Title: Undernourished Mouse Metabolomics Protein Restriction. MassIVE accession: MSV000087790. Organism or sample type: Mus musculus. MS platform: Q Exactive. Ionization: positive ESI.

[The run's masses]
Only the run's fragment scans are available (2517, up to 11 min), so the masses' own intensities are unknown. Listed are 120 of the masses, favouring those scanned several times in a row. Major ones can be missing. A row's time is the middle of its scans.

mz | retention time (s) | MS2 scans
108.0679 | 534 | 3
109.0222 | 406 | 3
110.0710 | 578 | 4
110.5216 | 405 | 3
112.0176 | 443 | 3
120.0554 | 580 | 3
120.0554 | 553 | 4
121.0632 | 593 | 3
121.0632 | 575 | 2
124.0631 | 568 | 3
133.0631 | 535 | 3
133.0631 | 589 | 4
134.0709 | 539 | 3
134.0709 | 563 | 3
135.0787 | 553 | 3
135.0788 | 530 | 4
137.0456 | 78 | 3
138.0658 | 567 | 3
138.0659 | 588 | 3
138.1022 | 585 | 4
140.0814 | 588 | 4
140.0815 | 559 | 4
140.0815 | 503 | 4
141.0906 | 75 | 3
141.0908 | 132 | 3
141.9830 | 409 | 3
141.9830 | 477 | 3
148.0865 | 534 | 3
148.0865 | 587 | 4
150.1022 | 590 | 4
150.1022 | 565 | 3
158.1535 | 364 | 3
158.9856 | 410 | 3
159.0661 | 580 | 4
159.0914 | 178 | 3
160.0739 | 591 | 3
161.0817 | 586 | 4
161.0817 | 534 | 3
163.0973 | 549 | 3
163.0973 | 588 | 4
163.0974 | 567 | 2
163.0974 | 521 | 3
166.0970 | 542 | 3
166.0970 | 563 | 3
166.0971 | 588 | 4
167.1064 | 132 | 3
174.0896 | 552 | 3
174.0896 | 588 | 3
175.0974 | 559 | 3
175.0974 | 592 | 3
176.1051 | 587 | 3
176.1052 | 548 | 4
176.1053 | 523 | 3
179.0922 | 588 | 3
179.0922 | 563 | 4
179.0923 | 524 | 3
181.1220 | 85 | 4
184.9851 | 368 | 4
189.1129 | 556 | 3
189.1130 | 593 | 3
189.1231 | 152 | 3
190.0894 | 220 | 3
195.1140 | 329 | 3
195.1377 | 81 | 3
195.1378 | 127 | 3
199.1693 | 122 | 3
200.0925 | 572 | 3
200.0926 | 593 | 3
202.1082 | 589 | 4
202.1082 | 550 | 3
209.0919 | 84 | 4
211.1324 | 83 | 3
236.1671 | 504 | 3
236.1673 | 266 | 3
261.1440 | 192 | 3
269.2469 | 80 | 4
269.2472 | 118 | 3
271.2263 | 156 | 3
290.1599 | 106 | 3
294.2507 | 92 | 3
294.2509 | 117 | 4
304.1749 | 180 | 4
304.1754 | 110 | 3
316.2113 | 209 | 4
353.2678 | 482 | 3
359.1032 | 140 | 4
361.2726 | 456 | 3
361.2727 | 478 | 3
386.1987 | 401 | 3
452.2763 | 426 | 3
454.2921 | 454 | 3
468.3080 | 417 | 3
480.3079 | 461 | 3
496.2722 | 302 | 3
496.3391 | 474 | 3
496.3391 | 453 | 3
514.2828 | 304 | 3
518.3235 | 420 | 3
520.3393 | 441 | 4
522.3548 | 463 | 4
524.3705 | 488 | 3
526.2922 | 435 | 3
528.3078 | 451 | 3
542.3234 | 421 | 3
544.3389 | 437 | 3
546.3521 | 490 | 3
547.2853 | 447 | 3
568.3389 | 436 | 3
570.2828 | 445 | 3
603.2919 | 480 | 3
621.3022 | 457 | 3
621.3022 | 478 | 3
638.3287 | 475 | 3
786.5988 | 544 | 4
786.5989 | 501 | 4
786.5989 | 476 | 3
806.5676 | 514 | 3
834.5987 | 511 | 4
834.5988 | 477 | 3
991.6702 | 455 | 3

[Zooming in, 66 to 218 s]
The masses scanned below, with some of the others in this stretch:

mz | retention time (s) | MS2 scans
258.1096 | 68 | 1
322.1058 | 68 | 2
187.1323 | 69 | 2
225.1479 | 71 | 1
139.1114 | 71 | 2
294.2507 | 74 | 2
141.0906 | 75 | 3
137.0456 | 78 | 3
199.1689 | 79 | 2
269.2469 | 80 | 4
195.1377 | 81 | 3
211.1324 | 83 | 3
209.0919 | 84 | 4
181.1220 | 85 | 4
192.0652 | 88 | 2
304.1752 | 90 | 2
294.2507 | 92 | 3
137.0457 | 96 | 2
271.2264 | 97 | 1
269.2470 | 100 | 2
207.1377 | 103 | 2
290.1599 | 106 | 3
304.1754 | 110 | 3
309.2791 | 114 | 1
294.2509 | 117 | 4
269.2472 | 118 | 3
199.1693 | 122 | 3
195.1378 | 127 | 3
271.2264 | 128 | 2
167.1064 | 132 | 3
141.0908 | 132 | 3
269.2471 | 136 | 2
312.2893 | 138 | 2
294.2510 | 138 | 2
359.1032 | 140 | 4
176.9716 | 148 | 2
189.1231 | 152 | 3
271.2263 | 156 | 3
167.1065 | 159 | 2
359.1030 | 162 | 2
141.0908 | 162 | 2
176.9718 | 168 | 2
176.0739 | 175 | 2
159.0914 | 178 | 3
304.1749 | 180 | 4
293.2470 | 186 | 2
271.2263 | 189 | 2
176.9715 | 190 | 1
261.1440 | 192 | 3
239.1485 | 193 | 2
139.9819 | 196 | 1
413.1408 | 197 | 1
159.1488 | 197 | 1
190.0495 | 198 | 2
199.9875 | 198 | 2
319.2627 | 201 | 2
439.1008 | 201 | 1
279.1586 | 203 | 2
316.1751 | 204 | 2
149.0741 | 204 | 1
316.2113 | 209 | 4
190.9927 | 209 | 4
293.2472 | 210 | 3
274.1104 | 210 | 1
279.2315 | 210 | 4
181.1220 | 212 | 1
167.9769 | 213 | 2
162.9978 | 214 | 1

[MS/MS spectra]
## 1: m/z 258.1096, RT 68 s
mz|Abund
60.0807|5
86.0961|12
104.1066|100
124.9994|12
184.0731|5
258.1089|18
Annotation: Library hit: Glycero-3-phosphocholine; C8H21NO6P; [M]+; C[N+](C)(C)CCOP(=O)(O)OCC(O)CO. Compound class: Glycerophospholipids.
Peak formulas, by exact mass:
- 60.0807 C3H10N+
- 86.0961 C5H12N+
- 104.1066 C5H14NO+
- 124.9994 C2H6O4P+
- 184.0731 C5H15NO4P+
- 258.1089 precursor

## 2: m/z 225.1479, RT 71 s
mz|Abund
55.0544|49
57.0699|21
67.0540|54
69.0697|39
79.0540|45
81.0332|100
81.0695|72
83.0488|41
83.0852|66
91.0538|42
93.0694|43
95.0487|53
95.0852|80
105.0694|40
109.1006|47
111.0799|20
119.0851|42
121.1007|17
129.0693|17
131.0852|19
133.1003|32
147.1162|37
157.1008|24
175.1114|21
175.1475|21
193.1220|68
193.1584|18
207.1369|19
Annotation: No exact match. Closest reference: FA 18:3;O2 ([M+H-H2O]+ 293.2111), shifted by -68.0626 (-C5H8). (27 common, 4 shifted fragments) Ion formula C13H21O3+. The formula is firmer than the structure.
Peak formulas, by exact mass:
- 55.0544 C4H7+
- 67.0540 C5H7+
- 69.0697 C5H9+
- 79.0540 C6H7+
- 81.0332 C5H5O+
- 81.0695 C6H9+
- 83.0488 C5H7O+
- 83.0852 C6H11+
- 91.0538 C7H7+
- 93.0694 C7H9+
- 95.0487 C6H7O+
- 95.0852 C7H11+
- 105.0694 C8H9+
- 109.1006 C8H13+
- 111.0799 C7H11O+
- 119.0851 C9H11+
- 121.1007 C9H13+
- 131.0852 C10H11+
- 133.1003 C10H13+
- 147.1162 C11H15+
- 157.1008 C12H13+
- 207.1369 C13H19O2+

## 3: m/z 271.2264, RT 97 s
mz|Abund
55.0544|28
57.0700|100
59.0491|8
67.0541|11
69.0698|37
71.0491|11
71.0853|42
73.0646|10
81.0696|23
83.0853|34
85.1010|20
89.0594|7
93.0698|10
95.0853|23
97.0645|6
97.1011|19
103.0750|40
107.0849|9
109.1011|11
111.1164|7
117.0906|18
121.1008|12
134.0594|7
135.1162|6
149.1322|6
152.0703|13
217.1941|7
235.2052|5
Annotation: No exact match. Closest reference: FA 14:1 ([M+H]+ 227.2006), shifted by +44.0262 (+C2H4O). (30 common, 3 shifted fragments) Formula C16H30O3, [M+H]+. The formula is firmer than the structure.
Peak formulas, by exact mass:
- 55.0544 C4H7+
- 57.0700 C4H9+
- 59.0491 C3H7O+
- 67.0541 C5H7+
- 69.0698 C5H9+
- 71.0491 C4H7O+
- 71.0853 C5H11+
- 73.0646 C4H9O+
- 81.0696 C6H9+
- 83.0853 C6H11+
- 85.1010 C6H13+
- 93.0698 C7H9+
- 95.0853 C7H11+
- 97.0645 C6H9O+
- 97.1011 C7H13+
- 103.0750 C5H11O2+
- 107.0849 C8H11+
- 109.1011 C8H13+
- 111.1164 C8H15+
- 117.0906 C6H13O2+
- 121.1008 C9H13+
- 135.1162 C10H15+
- 149.1322 C11H17+
- 235.2052 C16H27O+

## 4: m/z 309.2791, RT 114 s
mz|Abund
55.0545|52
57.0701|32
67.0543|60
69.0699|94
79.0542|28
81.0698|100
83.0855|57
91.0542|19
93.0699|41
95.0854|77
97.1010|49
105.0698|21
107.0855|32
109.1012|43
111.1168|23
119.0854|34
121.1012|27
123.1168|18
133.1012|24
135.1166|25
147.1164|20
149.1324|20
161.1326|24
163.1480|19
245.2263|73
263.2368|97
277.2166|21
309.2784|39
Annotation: C20H37O2+; most likely C20H36O2 as [M+H]+. No structure assigned. Confidence 0.70. Class: Fatty Acyls.
Peak formulas, by exact mass:
- 55.0545 C4H7+
- 57.0701 C4H9+
- 67.0543 C5H7+
- 69.0699 C5H9+
- 79.0542 C6H7+
- 81.0698 C6H9+
- 83.0855 C6H11+
- 91.0542 C7H7+
- 93.0699 C7H9+
- 95.0854 C7H11+
- 97.1010 C7H13+
- 105.0698 C8H9+
- 107.0855 C8H11+
- 109.1012 C8H13+
- 111.1168 C8H15+
- 119.0854 C9H11+
- 121.1012 C9H13+
- 123.1168 C9H15+
- 133.1012 C10H13+
- 135.1166 C10H15+
- 147.1164 C11H15+
- 149.1324 C11H17+
- 161.1326 C12H17+
- 163.1480 C12H19+
- 245.2263 C18H29+
- 263.2368 C18H31O+
- 309.2784 precursor

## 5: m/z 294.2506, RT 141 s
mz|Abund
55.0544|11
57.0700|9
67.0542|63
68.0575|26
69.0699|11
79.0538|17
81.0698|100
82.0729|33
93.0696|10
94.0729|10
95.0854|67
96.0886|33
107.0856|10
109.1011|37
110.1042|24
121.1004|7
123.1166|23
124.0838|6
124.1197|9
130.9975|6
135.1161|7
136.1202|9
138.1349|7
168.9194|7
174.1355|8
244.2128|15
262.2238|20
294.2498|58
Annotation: A weak lead: FA 18:3 methyl ester, C19H32O2, [M+H]+. The selected precursor is its M+1 isotope peak. Confidence 0.50.

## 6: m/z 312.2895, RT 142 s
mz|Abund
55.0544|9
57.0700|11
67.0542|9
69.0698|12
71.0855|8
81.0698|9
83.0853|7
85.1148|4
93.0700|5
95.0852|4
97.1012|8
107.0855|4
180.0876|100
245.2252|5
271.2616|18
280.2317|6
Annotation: Best ion formula, uncertain: C19H38NO2+. Much of the strong signal is not assigned to this ion.

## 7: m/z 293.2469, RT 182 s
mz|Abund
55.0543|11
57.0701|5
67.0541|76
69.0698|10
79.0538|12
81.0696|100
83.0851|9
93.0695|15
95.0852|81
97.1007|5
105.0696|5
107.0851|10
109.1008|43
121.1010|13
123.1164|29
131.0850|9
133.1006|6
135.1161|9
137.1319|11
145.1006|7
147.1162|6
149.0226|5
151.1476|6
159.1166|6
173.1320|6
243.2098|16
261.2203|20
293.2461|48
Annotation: A weak lead: FA 18:3 methyl ester, C19H32O2, [M+H]+. Confidence 0.84.
Peak formulas, by exact mass:
- 55.0543 C4H7+
- 57.0701 C4H9+
- 67.0541 C5H7+
- 69.0698 C5H9+
- 79.0538 C6H7+
- 81.0696 C6H9+
- 83.0851 C6H11+
- 93.0695 C7H9+
- 95.0852 C7H11+
- 97.1007 C7H13+
- 105.0696 C8H9+
- 107.0851 C8H11+
- 109.1008 C8H13+
- 121.1010 C9H13+
- 123.1164 C9H15+
- 131.0850 C10H11+
- 133.1006 C10H13+
- 135.1161 C10H15+
- 137.1319 C10H17+
- 145.1006 C11H13+
- 147.1162 C11H15+
- 151.1476 C11H19+
- 159.1166 C12H15+
- 243.2098 C18H27+
- 261.2203 C18H29O+
- 293.2461 precursor

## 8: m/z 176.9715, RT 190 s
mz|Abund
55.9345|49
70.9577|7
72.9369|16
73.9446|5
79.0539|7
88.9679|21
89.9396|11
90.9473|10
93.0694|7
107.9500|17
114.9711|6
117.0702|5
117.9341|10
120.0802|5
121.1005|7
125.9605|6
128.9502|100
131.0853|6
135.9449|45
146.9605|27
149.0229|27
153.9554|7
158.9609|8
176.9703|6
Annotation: Likely inorganic or metal-containing ion. Confidence 0.80.

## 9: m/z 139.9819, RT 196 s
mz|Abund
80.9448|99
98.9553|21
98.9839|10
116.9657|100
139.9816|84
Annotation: Likely inorganic or metal-containing ion. Confidence 0.80.

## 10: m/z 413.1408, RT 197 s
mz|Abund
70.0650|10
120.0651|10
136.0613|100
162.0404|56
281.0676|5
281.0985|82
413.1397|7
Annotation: Likely N6-Threonylcarbamoyladenosine, CC(O)C(NC(=O)Nc1ncnc2c1ncn2C1OC(CO)C(O)C1O)C(=O)O (C15H20N6O8, [M+H]+). Confidence 0.76. Class: Purine nucleosides.
Structure candidates for C15H20N6O8 [M+H]+, most likely first:
- N6-Threonylcarbamoyladenosine, CC(O)C(NC(=O)Nc1ncnc2c1ncn2C1OC(CO)C(O)C1O)C(=O)O, p=76%
- other, p=24%
Peak formulas, by exact mass:
- 70.0650 C4H8N+
- 120.0651 C4H10NO3+
- 136.0613 C5H6N5+ protonated adenine
- 162.0404 C6H4N5O+
- 281.0985 C10H13N6O4+
- 413.1397 precursor

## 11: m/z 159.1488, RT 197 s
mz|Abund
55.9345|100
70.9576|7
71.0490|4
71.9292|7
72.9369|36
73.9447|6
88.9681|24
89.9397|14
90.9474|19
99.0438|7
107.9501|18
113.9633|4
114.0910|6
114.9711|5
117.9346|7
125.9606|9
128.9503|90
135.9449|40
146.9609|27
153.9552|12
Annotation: Likely inorganic or metal-containing ion. Confidence 0.80.

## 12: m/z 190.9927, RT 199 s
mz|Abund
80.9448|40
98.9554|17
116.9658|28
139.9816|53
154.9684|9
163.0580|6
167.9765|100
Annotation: Likely inorganic or metal-containing ion. Confidence 0.80.

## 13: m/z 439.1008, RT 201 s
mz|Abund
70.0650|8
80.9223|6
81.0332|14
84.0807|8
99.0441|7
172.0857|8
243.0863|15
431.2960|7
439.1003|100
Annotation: Best ion formula, uncertain: C17H20N4O8P+. Confidence 0.77. Class: Pteridines and derivatives.
Peak formulas, by exact mass:
- 70.0650 C4H8N+
- 81.0332 C5H5O+
- 84.0807 C5H10N+
- 99.0441 C5H7O2+
- 172.0857 C10H10N3+
- 439.1003 precursor

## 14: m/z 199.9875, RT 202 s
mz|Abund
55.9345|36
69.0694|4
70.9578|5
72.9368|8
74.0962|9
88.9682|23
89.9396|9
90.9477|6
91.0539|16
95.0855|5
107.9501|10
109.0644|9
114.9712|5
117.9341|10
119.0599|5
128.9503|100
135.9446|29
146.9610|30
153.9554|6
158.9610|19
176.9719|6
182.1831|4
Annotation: Likely inorganic or metal-containing ion. Confidence 0.80.

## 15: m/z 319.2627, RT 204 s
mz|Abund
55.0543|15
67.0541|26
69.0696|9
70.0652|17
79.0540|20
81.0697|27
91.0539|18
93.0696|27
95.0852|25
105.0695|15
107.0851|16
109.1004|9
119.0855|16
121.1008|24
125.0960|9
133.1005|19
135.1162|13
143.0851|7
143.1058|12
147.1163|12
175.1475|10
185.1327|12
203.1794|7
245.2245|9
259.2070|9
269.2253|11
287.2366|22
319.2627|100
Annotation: Losses from the precursor: CH4O to 287.2366. Small ions: 147.1163 C11H15+, 143.1058 C8H15O2+, 135.1162 C10H15+, 133.1005 C10H13+, 125.0960 C8H13O+, 121.1008 C9H13+, 119.0855 C9H11+, 109.1004 C8H13+, 107.0851 C8H11+, 105.0695 C8H9+, 95.0852 C7H11+, 93.0696 C7H9+, 91.0539 C7H7+, 81.0697 C6H9+, 79.0540 C6H7+, 70.0652 C4H8N+, 69.0696 C5H9+, 67.0541 C5H7+, 55.0543 C4H7+.

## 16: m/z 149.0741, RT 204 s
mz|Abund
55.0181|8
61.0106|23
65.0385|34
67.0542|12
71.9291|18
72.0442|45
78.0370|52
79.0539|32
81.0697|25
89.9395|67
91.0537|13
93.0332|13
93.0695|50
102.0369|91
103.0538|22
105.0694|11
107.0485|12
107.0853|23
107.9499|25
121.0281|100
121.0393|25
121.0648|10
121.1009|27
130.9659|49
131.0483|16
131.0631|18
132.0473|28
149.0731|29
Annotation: Ion formula C5H13N2OS+; adduct and structure open. A better scan would help confirm this.

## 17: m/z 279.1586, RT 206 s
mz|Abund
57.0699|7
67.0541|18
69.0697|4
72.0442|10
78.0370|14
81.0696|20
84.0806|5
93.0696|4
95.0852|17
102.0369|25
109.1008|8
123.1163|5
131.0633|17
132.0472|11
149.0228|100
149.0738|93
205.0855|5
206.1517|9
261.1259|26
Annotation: C16H23O4+; most likely C16H22O4 as [M+H]+. No structure assigned. Much of the strong signal is not assigned to this ion.

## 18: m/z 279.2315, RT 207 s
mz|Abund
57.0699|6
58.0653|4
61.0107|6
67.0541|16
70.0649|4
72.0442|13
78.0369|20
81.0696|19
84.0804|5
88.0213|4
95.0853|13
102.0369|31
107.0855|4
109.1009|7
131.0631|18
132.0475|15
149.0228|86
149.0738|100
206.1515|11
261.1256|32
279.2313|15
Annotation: Ion formula C18H31O2+; adduct and structure open. A better scan would help confirm this. Much of the strong signal is not assigned to this ion.

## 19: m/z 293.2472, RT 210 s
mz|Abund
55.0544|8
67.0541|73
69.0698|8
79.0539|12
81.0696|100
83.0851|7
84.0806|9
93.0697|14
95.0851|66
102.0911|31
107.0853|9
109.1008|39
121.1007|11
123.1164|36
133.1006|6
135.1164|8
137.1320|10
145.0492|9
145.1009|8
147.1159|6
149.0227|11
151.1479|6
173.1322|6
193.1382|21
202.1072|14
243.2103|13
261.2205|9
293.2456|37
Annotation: A weak lead: FA 18:3 methyl ester, C19H32O2, [M+H]+. Confidence 0.82.
Peak formulas, by exact mass:
- 55.0544 C4H7+
- 67.0541 C5H7+
- 69.0698 C5H9+
- 79.0539 C6H7+
- 81.0696 C6H9+
- 83.0851 C6H11+
- 93.0697 C7H9+
- 95.0851 C7H11+
- 107.0853 C8H11+
- 109.1008 C8H13+
- 121.1007 C9H13+
- 123.1164 C9H15+
- 133.1006 C10H13+
- 135.1164 C10H15+
- 137.1320 C10H17+
- 145.1009 C11H13+
- 147.1159 C11H15+
- 151.1479 C11H19+
- 243.2103 C18H27+
- 261.2205 C18H29O+
- 293.2456 precursor

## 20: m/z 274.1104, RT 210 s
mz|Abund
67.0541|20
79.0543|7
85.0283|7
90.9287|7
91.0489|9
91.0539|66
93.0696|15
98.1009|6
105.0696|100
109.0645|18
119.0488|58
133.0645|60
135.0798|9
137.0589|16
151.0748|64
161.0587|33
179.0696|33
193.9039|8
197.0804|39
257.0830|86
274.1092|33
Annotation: Best ion formula, uncertain: C12H20NO4S+. Confidence 0.80.
Peak formulas, by exact mass:
- 67.0541 C5H7+
- 79.0543 C6H7+
- 85.0283 C4H5O2+
- 91.0539 C7H7+
- 93.0696 C7H9+
- 105.0696 C8H9+
- 109.0645 C7H9O+
- 119.0488 C8H7O+
- 133.0645 C9H9O+
- 135.0798 C9H11O+
- 137.0589 C8H9O2+
- 151.0748 C9H11O2+
- 161.0587 C10H9O2+
- 179.0696 C10H11O3+
- 197.0804 C10H13O4+
- 257.0830 C12H17O4S+
- 274.1092 precursor

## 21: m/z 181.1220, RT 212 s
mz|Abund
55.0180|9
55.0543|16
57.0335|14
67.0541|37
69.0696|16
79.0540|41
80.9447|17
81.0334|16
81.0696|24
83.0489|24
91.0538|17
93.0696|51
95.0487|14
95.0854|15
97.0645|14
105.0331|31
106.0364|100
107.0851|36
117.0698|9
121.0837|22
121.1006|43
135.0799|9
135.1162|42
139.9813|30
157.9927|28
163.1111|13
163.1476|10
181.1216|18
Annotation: Ion formula C11H17O2+; adduct and structure open. Confidence 1.00.
Peak formulas, by exact mass:
- 55.0180 C3H3O+
- 55.0543 C4H7+
- 57.0335 C3H5O+
- 67.0541 C5H7+
- 69.0696 C5H9+
- 79.0540 C6H7+
- 81.0334 C5H5O+
- 81.0696 C6H9+
- 83.0489 C5H7O+
- 91.0538 C7H7+
- 93.0696 C7H9+
- 95.0487 C6H7O+
- 95.0854 C7H11+
- 97.0645 C6H9O+
- 107.0851 C8H11+
- 117.0698 C9H9+
- 121.1006 C9H13+
- 135.0799 C9H11O+
- 135.1162 C10H15+
- 163.1111 C11H15O+
- 181.1216 precursor

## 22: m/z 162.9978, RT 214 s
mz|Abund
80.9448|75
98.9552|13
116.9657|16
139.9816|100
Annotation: Likely inorganic or metal-containing ion. Confidence 0.80.

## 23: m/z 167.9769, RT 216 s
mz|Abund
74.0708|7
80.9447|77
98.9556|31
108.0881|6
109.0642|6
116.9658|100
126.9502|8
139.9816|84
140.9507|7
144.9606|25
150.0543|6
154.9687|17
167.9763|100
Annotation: Likely inorganic or metal-containing ion. Confidence 0.80.

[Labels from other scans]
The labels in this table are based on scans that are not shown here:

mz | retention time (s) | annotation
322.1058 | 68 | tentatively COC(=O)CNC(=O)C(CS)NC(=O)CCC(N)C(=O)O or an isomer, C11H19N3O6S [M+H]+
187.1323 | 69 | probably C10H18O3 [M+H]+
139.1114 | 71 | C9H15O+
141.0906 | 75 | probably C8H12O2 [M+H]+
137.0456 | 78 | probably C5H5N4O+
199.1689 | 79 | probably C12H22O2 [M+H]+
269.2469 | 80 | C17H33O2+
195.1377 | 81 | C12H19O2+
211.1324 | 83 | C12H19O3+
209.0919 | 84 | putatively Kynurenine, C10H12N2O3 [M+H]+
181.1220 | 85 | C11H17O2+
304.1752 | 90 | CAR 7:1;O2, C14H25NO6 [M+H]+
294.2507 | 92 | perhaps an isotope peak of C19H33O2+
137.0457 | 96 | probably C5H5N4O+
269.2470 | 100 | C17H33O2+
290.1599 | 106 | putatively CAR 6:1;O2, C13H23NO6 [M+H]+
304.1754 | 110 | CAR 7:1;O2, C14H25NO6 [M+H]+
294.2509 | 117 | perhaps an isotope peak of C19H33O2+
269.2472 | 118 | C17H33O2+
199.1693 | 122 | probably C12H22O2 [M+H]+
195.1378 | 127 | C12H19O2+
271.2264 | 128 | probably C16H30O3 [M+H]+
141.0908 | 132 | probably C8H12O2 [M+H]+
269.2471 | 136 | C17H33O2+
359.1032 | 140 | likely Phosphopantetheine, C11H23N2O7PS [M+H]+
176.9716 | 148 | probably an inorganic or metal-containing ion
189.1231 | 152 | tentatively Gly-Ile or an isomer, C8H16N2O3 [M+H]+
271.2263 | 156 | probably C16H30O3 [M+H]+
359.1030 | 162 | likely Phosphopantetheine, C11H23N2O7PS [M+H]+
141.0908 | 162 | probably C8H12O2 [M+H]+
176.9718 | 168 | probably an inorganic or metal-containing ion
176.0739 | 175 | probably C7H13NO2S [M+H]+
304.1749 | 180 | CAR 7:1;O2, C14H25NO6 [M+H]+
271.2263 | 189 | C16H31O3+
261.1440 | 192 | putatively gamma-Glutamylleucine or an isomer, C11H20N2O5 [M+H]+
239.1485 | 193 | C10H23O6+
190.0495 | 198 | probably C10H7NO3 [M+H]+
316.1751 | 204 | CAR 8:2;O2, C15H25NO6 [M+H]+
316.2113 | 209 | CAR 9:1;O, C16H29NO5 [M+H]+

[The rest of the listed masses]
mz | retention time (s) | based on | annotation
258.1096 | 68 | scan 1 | putatively Glycero-3-phosphocholine, C8H21NO6P [M]+
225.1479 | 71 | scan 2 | C13H21O3+
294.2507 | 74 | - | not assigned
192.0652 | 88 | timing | probably [M+H-NH3]+ of the molecule that gives 209.0919 (putatively Kynurenine)
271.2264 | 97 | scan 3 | probably C16H30O3 [M+H]+
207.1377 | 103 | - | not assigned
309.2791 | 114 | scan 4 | probably C20H36O2 [M+H]+
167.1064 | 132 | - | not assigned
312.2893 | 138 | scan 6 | tentatively C19H38NO2+ (the spectrum may be mixed)
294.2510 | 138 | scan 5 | perhaps an isotope peak of C19H33O2+
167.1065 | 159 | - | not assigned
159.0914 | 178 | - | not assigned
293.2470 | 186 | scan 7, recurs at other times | tentatively FA 18:3 methyl ester, C19H32O2 [M+H]+ (perhaps background, or a peak's tail)
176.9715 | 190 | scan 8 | probably an inorganic or metal-containing ion
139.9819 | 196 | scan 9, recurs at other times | probably an inorganic or metal-containing ion (perhaps background, or a peak's tail)
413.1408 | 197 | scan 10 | likely N6-Threonylcarbamoyladenosine, C15H20N6O8 [M+H]+
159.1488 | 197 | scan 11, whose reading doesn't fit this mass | not assigned
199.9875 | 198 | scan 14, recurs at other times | probably an inorganic or metal-containing ion (perhaps background, or a peak's tail)
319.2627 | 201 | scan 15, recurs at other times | not assigned (perhaps background, or a peak's tail)
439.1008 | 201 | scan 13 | tentatively C17H20N4O8P+
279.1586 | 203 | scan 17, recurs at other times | probably C16H22O4 [M+H]+ (the spectrum may be mixed) (perhaps background, or a peak's tail)
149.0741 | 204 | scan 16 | probably C5H13N2OS+
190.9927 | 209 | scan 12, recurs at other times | probably an inorganic or metal-containing ion (perhaps background, or a peak's tail)
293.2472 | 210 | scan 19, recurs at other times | tentatively FA 18:3 methyl ester, C19H32O2 [M+H]+ (perhaps background, or a peak's tail)
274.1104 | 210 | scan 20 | tentatively C12H20NO4S+
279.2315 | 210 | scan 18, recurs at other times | probably C18H31O2+ (the spectrum may be mixed) (perhaps background, or a peak's tail)
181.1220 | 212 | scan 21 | C11H17O2+
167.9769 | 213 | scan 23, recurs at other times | probably an inorganic or metal-containing ion (perhaps background, or a peak's tail)
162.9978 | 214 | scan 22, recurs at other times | probably an inorganic or metal-containing ion (perhaps background, or a peak's tail)

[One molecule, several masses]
- At 84 s, 2 masses probably come from one molecule, putatively Kynurenine (C10H12N2O3): 209.0919 [M+H]+ and 192.0652 [M+H-NH3]+.